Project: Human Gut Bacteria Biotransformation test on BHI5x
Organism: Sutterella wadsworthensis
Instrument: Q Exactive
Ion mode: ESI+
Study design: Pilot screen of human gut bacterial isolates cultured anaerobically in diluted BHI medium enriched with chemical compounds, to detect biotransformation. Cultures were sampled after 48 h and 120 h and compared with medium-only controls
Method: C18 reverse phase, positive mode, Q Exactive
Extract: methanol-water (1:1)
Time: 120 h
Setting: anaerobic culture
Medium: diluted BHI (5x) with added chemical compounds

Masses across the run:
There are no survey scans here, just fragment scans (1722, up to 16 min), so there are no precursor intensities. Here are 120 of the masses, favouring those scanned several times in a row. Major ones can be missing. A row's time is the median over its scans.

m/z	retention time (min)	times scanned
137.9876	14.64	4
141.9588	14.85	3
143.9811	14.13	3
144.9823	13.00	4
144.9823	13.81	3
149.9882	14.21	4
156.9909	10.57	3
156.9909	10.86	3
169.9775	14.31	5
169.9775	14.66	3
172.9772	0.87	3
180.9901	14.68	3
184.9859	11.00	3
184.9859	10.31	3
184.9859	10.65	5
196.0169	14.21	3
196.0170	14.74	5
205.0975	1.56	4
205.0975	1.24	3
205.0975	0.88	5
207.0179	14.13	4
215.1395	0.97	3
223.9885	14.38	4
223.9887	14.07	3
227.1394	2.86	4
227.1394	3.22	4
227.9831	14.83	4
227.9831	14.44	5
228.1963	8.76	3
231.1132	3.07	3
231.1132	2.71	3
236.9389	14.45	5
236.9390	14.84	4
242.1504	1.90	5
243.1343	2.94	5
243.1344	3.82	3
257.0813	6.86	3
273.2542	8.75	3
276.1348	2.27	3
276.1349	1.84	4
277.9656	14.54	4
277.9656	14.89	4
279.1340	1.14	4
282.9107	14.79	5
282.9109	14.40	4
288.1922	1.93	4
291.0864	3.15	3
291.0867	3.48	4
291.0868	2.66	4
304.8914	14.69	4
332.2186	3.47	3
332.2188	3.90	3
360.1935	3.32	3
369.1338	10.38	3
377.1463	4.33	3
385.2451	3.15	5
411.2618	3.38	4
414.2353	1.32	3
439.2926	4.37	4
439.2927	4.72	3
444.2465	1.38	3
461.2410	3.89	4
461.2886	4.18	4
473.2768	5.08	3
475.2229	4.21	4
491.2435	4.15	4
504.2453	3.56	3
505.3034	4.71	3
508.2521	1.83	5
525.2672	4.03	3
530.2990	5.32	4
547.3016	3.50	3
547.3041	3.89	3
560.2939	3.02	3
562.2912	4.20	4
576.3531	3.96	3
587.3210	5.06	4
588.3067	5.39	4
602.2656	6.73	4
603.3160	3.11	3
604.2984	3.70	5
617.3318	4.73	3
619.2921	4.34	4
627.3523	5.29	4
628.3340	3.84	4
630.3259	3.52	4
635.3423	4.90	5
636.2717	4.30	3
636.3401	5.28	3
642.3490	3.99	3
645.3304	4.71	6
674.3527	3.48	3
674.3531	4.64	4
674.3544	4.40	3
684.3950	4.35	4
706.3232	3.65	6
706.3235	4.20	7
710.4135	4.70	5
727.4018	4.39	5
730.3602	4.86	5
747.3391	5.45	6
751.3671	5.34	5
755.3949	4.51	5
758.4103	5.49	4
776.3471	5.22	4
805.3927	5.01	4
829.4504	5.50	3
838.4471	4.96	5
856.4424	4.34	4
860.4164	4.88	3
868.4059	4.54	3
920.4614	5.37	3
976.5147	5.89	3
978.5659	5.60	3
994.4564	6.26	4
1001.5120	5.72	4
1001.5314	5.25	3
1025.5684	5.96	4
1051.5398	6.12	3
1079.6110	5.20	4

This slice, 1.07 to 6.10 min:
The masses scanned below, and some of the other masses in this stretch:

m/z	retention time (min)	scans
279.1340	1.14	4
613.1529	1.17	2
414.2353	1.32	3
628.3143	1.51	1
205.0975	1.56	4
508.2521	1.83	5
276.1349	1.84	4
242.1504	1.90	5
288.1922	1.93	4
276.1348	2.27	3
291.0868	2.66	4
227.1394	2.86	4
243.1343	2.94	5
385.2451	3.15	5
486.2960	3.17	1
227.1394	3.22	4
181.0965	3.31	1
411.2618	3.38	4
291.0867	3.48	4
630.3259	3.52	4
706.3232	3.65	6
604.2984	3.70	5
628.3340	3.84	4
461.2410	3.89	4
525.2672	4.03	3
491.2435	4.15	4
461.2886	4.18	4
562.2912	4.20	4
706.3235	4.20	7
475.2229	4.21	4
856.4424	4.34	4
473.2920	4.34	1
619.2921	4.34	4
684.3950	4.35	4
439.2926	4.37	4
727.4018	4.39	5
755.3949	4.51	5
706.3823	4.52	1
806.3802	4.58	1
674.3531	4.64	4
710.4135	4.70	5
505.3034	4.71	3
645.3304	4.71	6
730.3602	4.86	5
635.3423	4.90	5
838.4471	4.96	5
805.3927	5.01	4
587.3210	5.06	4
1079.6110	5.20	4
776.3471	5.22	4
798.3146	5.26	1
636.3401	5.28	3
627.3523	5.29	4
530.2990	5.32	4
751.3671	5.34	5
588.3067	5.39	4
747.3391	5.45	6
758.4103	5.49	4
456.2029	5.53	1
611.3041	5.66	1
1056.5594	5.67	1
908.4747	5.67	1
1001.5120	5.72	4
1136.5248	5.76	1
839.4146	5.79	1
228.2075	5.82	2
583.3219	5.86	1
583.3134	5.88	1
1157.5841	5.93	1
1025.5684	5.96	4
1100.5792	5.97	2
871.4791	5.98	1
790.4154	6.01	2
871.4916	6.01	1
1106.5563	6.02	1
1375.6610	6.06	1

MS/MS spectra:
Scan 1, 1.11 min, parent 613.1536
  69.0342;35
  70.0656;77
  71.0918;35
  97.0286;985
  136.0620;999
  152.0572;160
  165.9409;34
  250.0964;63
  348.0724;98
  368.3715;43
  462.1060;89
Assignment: Ion C20H26N10O11P+, likely [M+H]+ of C20H25N10O11P; structure open. Confidence 0.97.
Possible structures for C20H25N10O11P [M+H]+ (probability):
- Nc1nc2c(ncn2C2OC(CO)C(OP(=O)(O)OCC3OC(n4cnc5c(N)ncnc54)C(O)C3O)C2O)c(=O)[nH]1, p=14%
- Nc1nc2c(ncn2C2OC(CO)C(O)C2OP(=O)(O)OCC2OC(n3cnc4c(N)ncnc43)C(O)C2O)c(=O)[nH]1, p=10%
- Nc1nc2c(ncn2C2OC(COP(=O)(O)OC3C(CO)OC(n4cnc5c(N)ncnc54)C3O)C(O)C2O)c(=O)[nH]1, p=8%
- none of these, p=68%
Peaks:
- 70.0656: C4H8N+
- 97.0286: C5H5O2+
- 136.0620: C5H6N5+
- 152.0572: C5H6N5O+

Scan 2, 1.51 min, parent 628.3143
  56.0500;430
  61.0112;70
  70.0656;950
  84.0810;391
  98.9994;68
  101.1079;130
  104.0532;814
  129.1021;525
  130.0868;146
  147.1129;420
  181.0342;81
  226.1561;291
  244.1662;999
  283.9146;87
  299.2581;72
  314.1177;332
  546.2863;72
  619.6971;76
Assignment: Ion C27H46N7O8S+, likely [M+H]+ of C27H45N7O8S; structure open. Confidence 0.89. Class: Polypeptides.
Possible structures for C27H45N7O8S [M+H]+ (probability):
- CSCCC(NC(=O)C(C)NC(=O)C1CCC(=O)N1)C(=O)NC(C)C(=O)N1CCCC1C(=O)NC(CCCCN)C(=O)O (in silico), p=14%
- none of these, p=86%
Peaks:
- 56.0500: C3H6N+
- 61.0112: C2H5S+
- 70.0656: C4H8N+
- 84.0810: C5H10N+
- 101.1079: C5H13N2+
- 104.0532: C4H10NS+
- 129.1021: C6H13N2O+
- 130.0868: C6H12NO2+
- 147.1129: C6H15N2O2+
- 181.0342: C5H9O7+
- 226.1561: C11H20N3O2+
- 244.1662: C11H22N3O3+
- 299.2581: C18H35O3+

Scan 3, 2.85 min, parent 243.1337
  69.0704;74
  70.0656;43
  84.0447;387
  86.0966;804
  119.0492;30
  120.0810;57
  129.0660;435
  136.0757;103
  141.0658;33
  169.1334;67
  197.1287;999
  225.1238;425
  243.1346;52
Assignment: Ion C11H19N2O4+, likely [M+H]+ of C11H18N2O4; structure open. Confidence 0.84. Class: Carboxylic acids and derivatives.
Possible structures for C11H18N2O4 [M+H]+ (probability):
- 3-(5-butan-2-yl-3,6-dioxopiperazin-2-yl)propanoic acid, CCC(C)C1NC(=O)C(CCC(=O)O)NC1=O, p=7%
- PyroglutamylIsoleucine, CCC(C)C(NC(=O)C1CCC(=O)N1)C(=O)O, p=6%
- Pyroglutamylleucine, CC(C)CC(NC(=O)C1CCC(=O)N1)C(=O)O, p=5%
- none of these, p=82%
Peaks:
- 69.0704: C5H9+
- 70.0656: C4H8N+
- 84.0447: C4H6NO+
- 86.0966: C5H12N+
- 120.0810: C8H10N+
- 129.0660: C5H9N2O2+
- 136.0757: C8H10NO+
- 169.1334: C9H17N2O+
- 197.1287: C10H17N2O2+
- 225.1238: C11H17N2O3+
- 243.1346: C11H19N2O4+ precursor

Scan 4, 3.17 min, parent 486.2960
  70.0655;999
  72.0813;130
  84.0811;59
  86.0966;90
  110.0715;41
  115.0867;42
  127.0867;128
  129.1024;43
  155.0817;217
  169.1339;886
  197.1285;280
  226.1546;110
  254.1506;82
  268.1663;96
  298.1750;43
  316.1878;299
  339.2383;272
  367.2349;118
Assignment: Fragments with one fitting formula: 169.1339 C9H17N2O+, 155.0817 C7H11N2O2+, 127.0867 C6H11N2O+, 86.0966 C5H12N+, 84.0811 C5H10N+, 72.0813 C4H10N+, 70.0655 C4H8N+. Commonly read as 70.0655 (proline immonium), though other structures fit. No formula scored well. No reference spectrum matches.

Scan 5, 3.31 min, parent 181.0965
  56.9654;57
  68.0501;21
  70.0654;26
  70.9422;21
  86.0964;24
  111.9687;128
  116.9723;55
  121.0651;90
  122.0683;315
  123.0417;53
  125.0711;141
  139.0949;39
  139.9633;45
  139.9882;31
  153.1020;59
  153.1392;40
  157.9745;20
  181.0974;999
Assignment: Losses from the precursor: CO to 153.1020. Fragments with one fitting formula: 153.1020 C8H13N2O+, 125.0711 C6H9N2O+, 121.0651 C8H9O+, 86.0964 C5H12N+, 70.0654 C4H8N+, 68.0501 C4H6N+. No formula scored well. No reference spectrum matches.

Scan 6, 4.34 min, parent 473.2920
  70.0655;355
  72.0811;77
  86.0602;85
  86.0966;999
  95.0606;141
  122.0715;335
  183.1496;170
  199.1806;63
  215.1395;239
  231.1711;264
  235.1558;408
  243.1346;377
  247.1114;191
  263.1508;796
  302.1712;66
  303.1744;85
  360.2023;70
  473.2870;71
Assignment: Fragments with one fitting formula: 122.0715 C6H8N3+, 95.0606 C5H7N2+, 86.0966 C5H12N+, 86.0602 C4H8NO+, 72.0811 C4H10N+, 70.0655 C4H8N+. Commonly read as 86.0966 (leucine or isoleucine immonium), 70.0655 (proline immonium), though other structures fit. No formula scored well. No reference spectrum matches.

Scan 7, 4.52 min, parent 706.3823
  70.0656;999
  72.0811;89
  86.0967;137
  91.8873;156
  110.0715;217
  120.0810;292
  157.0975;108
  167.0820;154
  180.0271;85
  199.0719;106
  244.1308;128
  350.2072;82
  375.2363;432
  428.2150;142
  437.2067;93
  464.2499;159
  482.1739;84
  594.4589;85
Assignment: Ion formula probably C38H52N5O8+. Confidence 0.77.
Peaks:
- 70.0656: C4H8N+
- 72.0811: C4H10N+
- 86.0967: C5H12N+
- 110.0715: C5H8N3+
- 120.0810: C8H10N+
- 157.0975: C7H13N2O2+
- 167.0820: C8H11N2O2+
- 199.0719: C8H11N2O4+
- 350.2072: C18H28N3O4+
- 428.2150: C18H30N5O7+
- 464.2499: C22H34N5O6+

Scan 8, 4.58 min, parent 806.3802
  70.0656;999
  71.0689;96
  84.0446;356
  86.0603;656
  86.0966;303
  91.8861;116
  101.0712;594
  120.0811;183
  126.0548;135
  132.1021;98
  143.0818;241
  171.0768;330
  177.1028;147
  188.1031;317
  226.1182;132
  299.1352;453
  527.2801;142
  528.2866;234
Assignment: Fragments with one fitting formula: 171.0768 C7H11N2O3+, 143.0818 C6H11N2O2+, 132.1021 C6H14NO2+, 126.0548 C6H8NO2+, 120.0811 C8H10N+, 101.0712 C4H9N2O+, 86.0966 C5H12N+, 86.0603 C4H8NO+, 84.0446 C4H6NO+, 70.0656 C4H8N+. Commonly read as 120.0811 (phenylalanine immonium), 86.0966 (leucine or isoleucine immonium), 84.0446 (glutamate or glutamine fragment), though other structures fit. No formula scored well. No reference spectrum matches.

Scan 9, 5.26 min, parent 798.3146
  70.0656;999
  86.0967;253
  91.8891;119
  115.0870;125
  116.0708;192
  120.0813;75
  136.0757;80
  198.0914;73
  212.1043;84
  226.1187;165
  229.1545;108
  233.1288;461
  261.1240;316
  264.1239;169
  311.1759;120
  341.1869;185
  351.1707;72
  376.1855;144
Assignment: Fragments with one fitting formula: 136.0757 C8H10NO+, 120.0813 C8H10N+, 116.0708 C5H10NO2+, 115.0870 C5H11N2O+, 86.0967 C5H12N+, 70.0656 C4H8N+. Commonly read as 86.0967 (leucine or isoleucine immonium), 70.0656 (proline immonium), though other structures fit. No formula scored well. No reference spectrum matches.

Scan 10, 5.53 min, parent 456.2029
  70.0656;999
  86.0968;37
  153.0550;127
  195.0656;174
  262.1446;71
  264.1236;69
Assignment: Formula candidates: C25H30NO7+, score 0.88. Top candidate: [M+H]+ of C25H29NO7. Under C25H30NO7+: assigned ions: 264.1236 C14H18NO4+, 262.1446 C15H20NO3+, 195.0656 C10H11O4+, 153.0550 C8H9O3+, 70.0656 C4H8N+. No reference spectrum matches.

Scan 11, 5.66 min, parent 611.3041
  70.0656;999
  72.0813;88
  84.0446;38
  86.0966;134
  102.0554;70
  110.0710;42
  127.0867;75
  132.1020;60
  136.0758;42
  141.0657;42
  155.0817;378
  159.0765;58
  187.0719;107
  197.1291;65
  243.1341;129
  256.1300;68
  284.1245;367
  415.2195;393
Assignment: Fragments with one fitting formula: 159.0765 C6H11N2O3+, 155.0817 C7H11N2O2+, 132.1020 C6H14NO2+, 127.0867 C6H11N2O+, 102.0554 C4H8NO2+, 86.0966 C5H12N+, 72.0813 C4H10N+, 70.0656 C4H8N+. Commonly read as 70.0656 (proline immonium), though other structures fit. No formula scored well. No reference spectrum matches.

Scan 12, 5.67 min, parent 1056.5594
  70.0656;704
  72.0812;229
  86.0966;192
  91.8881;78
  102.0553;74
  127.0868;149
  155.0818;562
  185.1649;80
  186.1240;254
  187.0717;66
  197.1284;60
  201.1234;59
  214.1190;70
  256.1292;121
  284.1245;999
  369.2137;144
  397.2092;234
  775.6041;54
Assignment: Ion formula probably C46H78N11O17+. Confidence 0.60.
Peaks:
- 70.0656: C4H8N+
- 72.0812: C4H10N+
- 86.0966: C5H12N+
- 102.0553: C4H8NO2+
- 127.0868: C6H11N2O+
- 155.0818: C7H11N2O2+
- 185.1649: C10H21N2O+
- 186.1240: C8H16N3O2+
- 187.0717: C7H11N2O4+
- 197.1284: C10H17N2O2+
- 201.1234: C9H17N2O3+
- 214.1190: C9H16N3O3+
- 256.1292: C11H18N3O4+
- 284.1245: C12H18N3O5+
- 369.2137: C17H29N4O5+

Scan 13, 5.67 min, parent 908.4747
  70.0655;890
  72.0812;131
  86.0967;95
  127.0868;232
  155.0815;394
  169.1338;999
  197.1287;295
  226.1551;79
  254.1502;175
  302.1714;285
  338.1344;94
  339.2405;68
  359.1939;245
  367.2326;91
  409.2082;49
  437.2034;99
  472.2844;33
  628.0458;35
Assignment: Fragments with one fitting formula: 169.1338 C9H17N2O+, 155.0815 C7H11N2O2+, 127.0868 C6H11N2O+, 86.0967 C5H12N+, 72.0812 C4H10N+, 70.0655 C4H8N+. Commonly read as 70.0655 (proline immonium), though other structures fit. No formula scored well. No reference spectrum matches.

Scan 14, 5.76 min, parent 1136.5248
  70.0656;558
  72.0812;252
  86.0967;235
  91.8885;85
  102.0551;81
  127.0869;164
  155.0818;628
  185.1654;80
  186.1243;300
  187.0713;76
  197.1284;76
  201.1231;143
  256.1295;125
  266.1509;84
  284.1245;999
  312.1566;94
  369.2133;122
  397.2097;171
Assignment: Fragments with one fitting formula: 155.0818 C7H11N2O2+, 127.0869 C6H11N2O+, 102.0551 C4H8NO2+, 86.0967 C5H12N+, 72.0812 C4H10N+, 70.0656 C4H8N+. Commonly read as 86.0967 (leucine or isoleucine immonium), 70.0656 (proline immonium), though other structures fit. No formula scored well. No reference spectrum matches.

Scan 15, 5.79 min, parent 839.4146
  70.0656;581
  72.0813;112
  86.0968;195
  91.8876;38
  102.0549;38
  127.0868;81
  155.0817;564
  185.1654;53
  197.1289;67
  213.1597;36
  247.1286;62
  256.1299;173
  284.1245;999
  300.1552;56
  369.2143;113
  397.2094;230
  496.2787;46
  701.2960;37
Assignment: Fragments with one fitting formula: 155.0817 C7H11N2O2+, 127.0868 C6H11N2O+, 86.0968 C5H12N+, 72.0813 C4H10N+, 70.0656 C4H8N+. Commonly read as 86.0968 (leucine or isoleucine immonium), 70.0656 (proline immonium), though other structures fit. No formula scored well. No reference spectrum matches.

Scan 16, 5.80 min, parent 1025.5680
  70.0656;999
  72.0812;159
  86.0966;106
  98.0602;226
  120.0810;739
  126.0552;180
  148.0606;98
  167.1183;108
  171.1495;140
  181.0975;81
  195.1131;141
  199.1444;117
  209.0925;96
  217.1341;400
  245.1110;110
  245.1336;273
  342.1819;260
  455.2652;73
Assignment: Ion formula probably C50H77N10O13+. Confidence 0.75.
Peaks:
- 70.0656: C4H8N+
- 72.0812: C4H10N+
- 86.0966: C5H12N+
- 98.0602: C5H8NO+
- 120.0810: C8H10N+
- 126.0552: C6H8NO2+
- 148.0606: C5H10NO4+
- 167.1183: C9H15N2O+
- 171.1495: C9H19N2O+
- 181.0975: C9H13N2O2+
- 195.1131: C10H15N2O2+
- 199.1444: C10H19N2O2+
- 209.0925: C10H13N2O3+
- 217.1341: C13H17N2O+
- 245.1336: C19H17+
- 342.1819: C19H24N3O3+

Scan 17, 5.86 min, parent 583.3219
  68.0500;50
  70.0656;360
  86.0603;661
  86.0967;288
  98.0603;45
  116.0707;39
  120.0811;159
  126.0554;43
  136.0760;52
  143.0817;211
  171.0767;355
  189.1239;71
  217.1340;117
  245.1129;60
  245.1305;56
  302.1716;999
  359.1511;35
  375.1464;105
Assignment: Fragments with one fitting formula: 171.0767 C7H11N2O3+, 143.0817 C6H11N2O2+, 136.0760 C8H10NO+, 120.0811 C8H10N+, 86.0967 C5H12N+, 86.0603 C4H8NO+, 70.0656 C4H8N+, 68.0500 C4H6N+. Commonly read as 120.0811 (phenylalanine immonium), 86.0967 (leucine or isoleucine immonium), 70.0656 (proline immonium), though other structures fit. No formula scored well. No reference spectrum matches.

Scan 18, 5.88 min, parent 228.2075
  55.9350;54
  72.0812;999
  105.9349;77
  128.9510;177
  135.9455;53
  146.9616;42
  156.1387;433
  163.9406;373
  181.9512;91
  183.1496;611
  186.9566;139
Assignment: Ion formula probably C12H26N3O+. This scan alone may not settle the call. Confidence 0.90.
Peaks:
- 72.0812: C4H10N+
- 156.1387: C9H18NO+
- 183.1496: C10H19N2O+

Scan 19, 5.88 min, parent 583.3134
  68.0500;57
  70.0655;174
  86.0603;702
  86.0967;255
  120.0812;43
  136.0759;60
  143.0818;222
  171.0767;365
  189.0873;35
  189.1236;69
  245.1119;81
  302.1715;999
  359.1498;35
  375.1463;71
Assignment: Fragments with one fitting formula: 171.0767 C7H11N2O3+, 143.0818 C6H11N2O2+, 136.0759 C8H10NO+, 86.0967 C5H12N+, 86.0603 C4H8NO+, 70.0655 C4H8N+, 68.0500 C4H6N+. Commonly read as 86.0967 (leucine or isoleucine immonium), 70.0655 (proline immonium), though other structures fit. Formula candidates: C31H43N4O7+, score 0.20. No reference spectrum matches.

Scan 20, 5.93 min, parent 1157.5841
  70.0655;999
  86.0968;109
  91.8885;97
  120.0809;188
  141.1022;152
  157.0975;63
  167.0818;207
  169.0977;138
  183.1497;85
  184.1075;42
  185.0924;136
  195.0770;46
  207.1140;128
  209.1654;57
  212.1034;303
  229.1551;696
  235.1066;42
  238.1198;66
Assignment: Ion formula probably C53H81N12O17+. Confidence 0.63.
Peaks:
- 70.0655: C4H8N+
- 86.0968: C5H12N+
- 120.0809: C8H10N+
- 141.1022: C7H13N2O+
- 157.0975: C7H13N2O2+
- 167.0818: C8H11N2O2+
- 169.0977: C8H13N2O2+
- 183.1497: C10H19N2O+
- 184.1075: C8H14N3O2+
- 185.0924: C8H13N2O3+
- 195.0770: C9H11N2O3+
- 207.1140: C11H15N2O2+
- 209.1654: C12H21N2O+
- 212.1034: C9H14N3O3+
- 229.1551: C11H21N2O3+
- 238.1198: C11H16N3O3+

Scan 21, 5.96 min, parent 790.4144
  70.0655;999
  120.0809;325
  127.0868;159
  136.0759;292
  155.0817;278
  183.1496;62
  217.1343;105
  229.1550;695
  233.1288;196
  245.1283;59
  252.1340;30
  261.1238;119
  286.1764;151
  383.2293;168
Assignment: [M+H]+ of C41H55N7O9; a weak lead is CCC(C)C(NC(=O)C1CCCN1C(=O)CNC(=O)C1CCCN1C(=O)C(Cc1ccccc1)NC(=O)C1CCCN1C(=O)C(N)Cc1ccc(O)cc1)C(=O)O or something close to it. Confidence 0.70.
Peaks:
- 70.0655: C4H8N+
- 120.0809: C8H10N+
- 127.0868: C6H11N2O+
- 136.0759: C8H10NO+
- 155.0817: C7H11N2O2+
- 183.1496: C10H19N2O+
- 217.1343: C13H17N2O+
- 229.1550: C11H21N2O3+
- 233.1288: C13H17N2O2+
- 245.1283: C14H17N2O2+
- 261.1238: C14H17N2O3+
- 286.1764: C13H24N3O4+

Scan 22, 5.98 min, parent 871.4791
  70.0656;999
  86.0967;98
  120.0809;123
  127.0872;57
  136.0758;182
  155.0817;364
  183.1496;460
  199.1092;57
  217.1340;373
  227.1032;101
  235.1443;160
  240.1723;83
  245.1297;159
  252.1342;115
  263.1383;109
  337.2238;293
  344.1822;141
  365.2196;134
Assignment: Fragments with one fitting formula: 155.0817 C7H11N2O2+, 136.0758 C8H10NO+, 127.0872 C6H11N2O+, 120.0809 C8H10N+, 86.0967 C5H12N+, 70.0656 C4H8N+. Commonly read as 136.0758 (tyrosine immonium), 70.0656 (proline immonium), though other structures fit. No formula scored well. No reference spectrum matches.

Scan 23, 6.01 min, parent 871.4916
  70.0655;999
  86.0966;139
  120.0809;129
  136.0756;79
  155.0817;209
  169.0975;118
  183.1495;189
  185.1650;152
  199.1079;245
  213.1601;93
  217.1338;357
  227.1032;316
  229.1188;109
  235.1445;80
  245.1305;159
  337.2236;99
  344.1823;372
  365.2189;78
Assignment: Ion formula probably C43H67N8O11+. Confidence 0.89.
Peaks:
- 70.0655: C4H8N+
- 86.0966: C5H12N+
- 120.0809: C8H10N+
- 136.0756: C8H10NO+
- 155.0817: C7H11N2O2+
- 169.0975: C8H13N2O2+
- 183.1495: C10H19N2O+
- 185.1650: C10H21N2O+
- 199.1079: C9H15N2O3+
- 213.1601: C11H21N2O2+
- 217.1338: C13H17N2O+
- 227.1032: C10H15N2O4+
- 229.1188: C10H17N2O4+
- 235.1445: C13H19N2O2+
- 344.1823: C15H26N3O6+
- 365.2189: C18H29N4O4+

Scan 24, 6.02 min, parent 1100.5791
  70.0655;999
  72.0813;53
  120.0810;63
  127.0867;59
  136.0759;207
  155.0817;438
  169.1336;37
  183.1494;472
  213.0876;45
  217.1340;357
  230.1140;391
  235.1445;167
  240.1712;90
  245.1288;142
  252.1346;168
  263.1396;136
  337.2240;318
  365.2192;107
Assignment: [M+H]+ of C55H77N11O13; a weak lead is CCC(C)C(NC(=O)C1CCCN1C(=O)CNC(=O)C1CCCN1C(=O)C(Cc1ccccc1)NC(=O)C1CCCN1C(=O)C(Cc1ccc(O)cc1)NC(=O)C(N)C(C)C)C(=O)N1CCCC1C(=O)NC(CC(N)=O)C(=O)O or something close to it. Confidence 0.56. Class: Carboxylic acids and derivatives.
Peaks:
- 70.0655: C4H8N+
- 72.0813: C4H10N+
- 120.0810: C8H10N+
- 127.0867: C6H11N2O+
- 136.0759: C8H10NO+
- 155.0817: C7H11N2O2+
- 183.1494: C10H19N2O+
- 213.0876: C9H13N2O4+
- 217.1340: C13H17N2O+
- 230.1140: C9H16N3O4+
- 235.1445: C13H19N2O2+
- 240.1712: C12H22N3O2+
- 245.1288: C14H17N2O2+
- 252.1346: C12H18N3O3+
- 263.1396: C14H19N2O3+
- 337.2240: C17H29N4O3+

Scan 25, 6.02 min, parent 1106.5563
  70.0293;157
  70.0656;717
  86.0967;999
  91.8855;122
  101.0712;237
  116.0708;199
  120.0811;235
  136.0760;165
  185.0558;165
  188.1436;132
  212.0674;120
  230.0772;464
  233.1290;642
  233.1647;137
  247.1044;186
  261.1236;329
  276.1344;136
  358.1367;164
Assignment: Ion C53H76N11O15+, likely [M+H]+ of C53H75N11O15; structure open. Confidence 0.71.
Peaks:
- 70.0293: C3H4NO+
- 70.0656: C4H8N+
- 86.0967: C5H12N+
- 101.0712: C4H9N2O+
- 116.0708: C5H10NO2+
- 120.0811: C8H10N+
- 136.0760: C8H10NO+
- 185.0558: C7H9N2O4+
- 188.1436: C13H18N+
- 230.0772: C8H12N3O5+
- 233.1290: C13H17N2O2+
- 233.1647: C14H21N2O+
- 247.1044: C8H15N4O5+
- 261.1236: C14H17N2O3+
- 276.1344: C14H18N3O3+

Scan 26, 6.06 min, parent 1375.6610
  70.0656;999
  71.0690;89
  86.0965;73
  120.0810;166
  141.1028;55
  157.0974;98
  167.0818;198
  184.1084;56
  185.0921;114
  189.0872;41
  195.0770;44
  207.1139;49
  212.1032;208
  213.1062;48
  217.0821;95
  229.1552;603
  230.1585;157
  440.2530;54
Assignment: Fragments with one fitting formula: 167.0818 C8H11N2O2+, 157.0974 C7H13N2O2+, 141.1028 C7H13N2O+, 120.0810 C8H10N+, 86.0965 C5H12N+, 70.0656 C4H8N+. Commonly read as 120.0810 (phenylalanine immonium), 70.0656 (proline immonium), though other structures fit. No formula scored well. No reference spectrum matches.

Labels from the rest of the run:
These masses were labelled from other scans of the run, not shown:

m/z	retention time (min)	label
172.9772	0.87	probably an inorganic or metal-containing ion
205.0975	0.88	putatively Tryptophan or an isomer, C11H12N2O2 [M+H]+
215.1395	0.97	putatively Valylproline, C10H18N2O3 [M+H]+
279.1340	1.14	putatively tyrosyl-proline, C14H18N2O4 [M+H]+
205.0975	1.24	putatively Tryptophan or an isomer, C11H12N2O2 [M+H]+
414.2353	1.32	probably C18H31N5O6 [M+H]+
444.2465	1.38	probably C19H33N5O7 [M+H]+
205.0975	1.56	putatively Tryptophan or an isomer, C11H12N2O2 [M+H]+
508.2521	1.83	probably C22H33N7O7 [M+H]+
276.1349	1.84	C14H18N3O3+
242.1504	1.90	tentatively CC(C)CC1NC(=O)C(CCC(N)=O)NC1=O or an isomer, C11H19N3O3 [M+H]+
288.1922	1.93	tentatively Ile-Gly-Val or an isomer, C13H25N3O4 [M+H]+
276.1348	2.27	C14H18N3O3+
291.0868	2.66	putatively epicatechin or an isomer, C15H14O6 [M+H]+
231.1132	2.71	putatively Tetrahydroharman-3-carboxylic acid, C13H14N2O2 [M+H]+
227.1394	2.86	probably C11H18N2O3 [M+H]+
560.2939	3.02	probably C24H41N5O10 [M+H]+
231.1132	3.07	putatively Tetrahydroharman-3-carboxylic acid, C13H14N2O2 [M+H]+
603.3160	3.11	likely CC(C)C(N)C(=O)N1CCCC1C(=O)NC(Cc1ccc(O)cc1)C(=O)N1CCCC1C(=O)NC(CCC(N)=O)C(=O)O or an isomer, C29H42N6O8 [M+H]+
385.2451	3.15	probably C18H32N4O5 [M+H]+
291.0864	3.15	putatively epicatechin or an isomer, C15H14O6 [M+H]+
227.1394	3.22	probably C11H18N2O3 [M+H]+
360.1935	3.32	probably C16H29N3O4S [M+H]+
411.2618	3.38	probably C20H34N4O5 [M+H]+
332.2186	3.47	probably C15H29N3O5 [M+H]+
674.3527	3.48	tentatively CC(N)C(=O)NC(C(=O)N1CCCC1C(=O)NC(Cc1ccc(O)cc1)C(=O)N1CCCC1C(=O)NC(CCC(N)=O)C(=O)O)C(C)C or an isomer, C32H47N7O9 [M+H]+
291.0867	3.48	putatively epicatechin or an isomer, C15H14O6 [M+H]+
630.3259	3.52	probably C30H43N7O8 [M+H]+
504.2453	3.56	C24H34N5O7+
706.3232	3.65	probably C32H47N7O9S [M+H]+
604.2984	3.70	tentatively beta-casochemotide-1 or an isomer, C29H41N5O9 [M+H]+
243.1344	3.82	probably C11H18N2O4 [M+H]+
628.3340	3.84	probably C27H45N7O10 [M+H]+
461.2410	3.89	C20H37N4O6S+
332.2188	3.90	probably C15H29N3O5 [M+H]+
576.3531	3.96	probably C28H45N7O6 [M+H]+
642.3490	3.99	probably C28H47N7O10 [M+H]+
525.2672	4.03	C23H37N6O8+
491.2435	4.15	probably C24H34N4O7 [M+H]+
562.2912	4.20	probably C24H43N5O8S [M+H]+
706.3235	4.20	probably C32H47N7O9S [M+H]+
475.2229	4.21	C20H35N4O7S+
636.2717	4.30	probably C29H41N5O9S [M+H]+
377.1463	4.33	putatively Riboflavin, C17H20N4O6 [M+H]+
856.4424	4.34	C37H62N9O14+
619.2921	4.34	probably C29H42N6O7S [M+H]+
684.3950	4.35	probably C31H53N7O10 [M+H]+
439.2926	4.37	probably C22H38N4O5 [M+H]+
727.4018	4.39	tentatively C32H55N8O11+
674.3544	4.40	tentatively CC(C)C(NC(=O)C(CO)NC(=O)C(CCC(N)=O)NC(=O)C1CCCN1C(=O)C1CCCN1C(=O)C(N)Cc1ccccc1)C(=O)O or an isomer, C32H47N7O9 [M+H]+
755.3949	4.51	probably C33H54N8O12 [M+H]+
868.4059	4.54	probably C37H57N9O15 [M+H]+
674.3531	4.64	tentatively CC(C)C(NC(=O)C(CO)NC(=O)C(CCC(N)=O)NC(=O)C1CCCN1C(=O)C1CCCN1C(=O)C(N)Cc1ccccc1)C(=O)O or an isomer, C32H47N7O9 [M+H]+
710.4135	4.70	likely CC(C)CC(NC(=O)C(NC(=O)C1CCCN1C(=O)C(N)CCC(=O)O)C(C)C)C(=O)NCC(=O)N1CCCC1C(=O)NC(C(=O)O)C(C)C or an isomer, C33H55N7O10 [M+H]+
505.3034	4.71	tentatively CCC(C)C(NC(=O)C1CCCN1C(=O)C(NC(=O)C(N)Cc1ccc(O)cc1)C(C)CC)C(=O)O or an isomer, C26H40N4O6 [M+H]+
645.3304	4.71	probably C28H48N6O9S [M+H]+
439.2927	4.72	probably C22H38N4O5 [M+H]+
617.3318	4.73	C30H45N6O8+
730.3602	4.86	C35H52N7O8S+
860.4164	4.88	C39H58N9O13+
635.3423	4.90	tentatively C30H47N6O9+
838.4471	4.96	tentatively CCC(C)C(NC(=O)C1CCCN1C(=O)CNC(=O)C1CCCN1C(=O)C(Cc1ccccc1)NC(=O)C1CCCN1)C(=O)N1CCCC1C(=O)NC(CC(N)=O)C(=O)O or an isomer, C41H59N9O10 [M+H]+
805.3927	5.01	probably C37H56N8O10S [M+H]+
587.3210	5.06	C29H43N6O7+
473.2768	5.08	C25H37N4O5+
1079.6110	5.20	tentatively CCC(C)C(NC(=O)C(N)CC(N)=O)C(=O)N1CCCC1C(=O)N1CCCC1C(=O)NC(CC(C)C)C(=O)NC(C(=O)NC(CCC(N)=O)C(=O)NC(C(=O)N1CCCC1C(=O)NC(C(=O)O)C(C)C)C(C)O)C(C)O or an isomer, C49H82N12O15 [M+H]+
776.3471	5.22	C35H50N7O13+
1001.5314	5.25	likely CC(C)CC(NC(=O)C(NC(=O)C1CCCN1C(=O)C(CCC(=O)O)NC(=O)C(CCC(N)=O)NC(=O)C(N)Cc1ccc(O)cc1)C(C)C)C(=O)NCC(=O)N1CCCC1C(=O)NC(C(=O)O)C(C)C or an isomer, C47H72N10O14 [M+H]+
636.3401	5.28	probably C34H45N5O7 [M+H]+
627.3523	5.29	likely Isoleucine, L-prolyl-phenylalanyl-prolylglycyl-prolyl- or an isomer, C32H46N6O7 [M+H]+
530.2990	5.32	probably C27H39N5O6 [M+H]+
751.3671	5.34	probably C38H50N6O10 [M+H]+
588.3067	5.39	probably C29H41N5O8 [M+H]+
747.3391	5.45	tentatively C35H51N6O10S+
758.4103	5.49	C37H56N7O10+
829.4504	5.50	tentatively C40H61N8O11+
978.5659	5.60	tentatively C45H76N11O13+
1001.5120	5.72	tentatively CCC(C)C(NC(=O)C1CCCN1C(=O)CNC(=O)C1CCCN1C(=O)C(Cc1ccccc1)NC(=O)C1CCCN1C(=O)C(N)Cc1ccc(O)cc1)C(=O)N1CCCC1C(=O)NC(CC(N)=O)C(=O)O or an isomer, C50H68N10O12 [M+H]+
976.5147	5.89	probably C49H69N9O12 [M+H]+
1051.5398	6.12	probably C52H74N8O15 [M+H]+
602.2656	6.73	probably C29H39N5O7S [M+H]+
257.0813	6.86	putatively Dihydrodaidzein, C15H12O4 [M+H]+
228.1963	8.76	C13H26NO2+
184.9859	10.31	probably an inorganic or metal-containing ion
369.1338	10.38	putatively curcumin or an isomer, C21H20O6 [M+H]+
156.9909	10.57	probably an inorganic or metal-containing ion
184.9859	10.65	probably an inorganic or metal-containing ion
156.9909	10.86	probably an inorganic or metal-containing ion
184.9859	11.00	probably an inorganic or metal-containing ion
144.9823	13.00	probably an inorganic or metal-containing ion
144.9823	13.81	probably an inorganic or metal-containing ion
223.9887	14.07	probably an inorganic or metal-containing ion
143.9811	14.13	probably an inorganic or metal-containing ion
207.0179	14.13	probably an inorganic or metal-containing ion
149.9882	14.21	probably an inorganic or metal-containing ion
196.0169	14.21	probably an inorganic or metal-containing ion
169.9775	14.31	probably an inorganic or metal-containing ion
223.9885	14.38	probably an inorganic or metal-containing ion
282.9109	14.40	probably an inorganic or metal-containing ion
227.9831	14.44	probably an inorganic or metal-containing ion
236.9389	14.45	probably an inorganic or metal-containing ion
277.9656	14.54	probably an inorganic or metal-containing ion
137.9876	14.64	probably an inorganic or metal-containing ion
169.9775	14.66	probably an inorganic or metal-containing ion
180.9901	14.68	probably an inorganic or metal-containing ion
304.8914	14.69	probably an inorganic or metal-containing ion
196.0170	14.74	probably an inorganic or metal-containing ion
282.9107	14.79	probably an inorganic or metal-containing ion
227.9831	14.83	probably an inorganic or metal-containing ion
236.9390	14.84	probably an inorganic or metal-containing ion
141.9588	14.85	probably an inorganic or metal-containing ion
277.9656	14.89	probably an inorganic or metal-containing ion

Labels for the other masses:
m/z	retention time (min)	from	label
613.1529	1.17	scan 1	probably C20H25N10O11P [M+H]+
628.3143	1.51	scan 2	probably C27H45N7O8S [M+H]+
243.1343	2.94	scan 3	probably C11H18N2O4 [M+H]+
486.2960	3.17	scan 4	not assigned
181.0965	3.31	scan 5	not assigned
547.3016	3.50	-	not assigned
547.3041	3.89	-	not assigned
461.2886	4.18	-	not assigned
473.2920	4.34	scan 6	not assigned
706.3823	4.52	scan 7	tentatively C38H52N5O8+
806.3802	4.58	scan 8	not assigned
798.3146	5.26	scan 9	not assigned
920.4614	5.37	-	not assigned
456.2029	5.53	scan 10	not assigned
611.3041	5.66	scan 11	not assigned
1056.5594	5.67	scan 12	tentatively C46H78N11O17+
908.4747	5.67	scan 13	not assigned
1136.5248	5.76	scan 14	not assigned
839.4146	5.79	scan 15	not assigned
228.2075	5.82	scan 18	tentatively C12H26N3O+
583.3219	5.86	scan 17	not assigned
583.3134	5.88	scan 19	not assigned
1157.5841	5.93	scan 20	tentatively C53H81N12O17+
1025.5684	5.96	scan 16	tentatively C50H77N10O13+
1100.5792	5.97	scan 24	tentatively CCC(C)C(NC(=O)C1CCCN1C(=O)CNC(=O)C1CCCN1C(=O)C(Cc1ccccc1)NC(=O)C1CCCN1C(=O)C(Cc1ccc(O)cc1)NC(=O)C(N)C(C)C)C(=O)N1CCCC1C(=O)NC(CC(N)=O)C(=O)O or an isomer, C55H77N11O13 [M+H]+
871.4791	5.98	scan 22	not assigned
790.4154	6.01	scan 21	tentatively CCC(C)C(NC(=O)C1CCCN1C(=O)CNC(=O)C1CCCN1C(=O)C(Cc1ccccc1)NC(=O)C1CCCN1C(=O)C(N)Cc1ccc(O)cc1)C(=O)O or an isomer, C41H55N7O9 [M+H]+
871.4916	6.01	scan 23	tentatively C43H67N8O11+
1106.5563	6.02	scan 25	probably C53H75N11O15 [M+H]+
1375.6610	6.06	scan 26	not assigned
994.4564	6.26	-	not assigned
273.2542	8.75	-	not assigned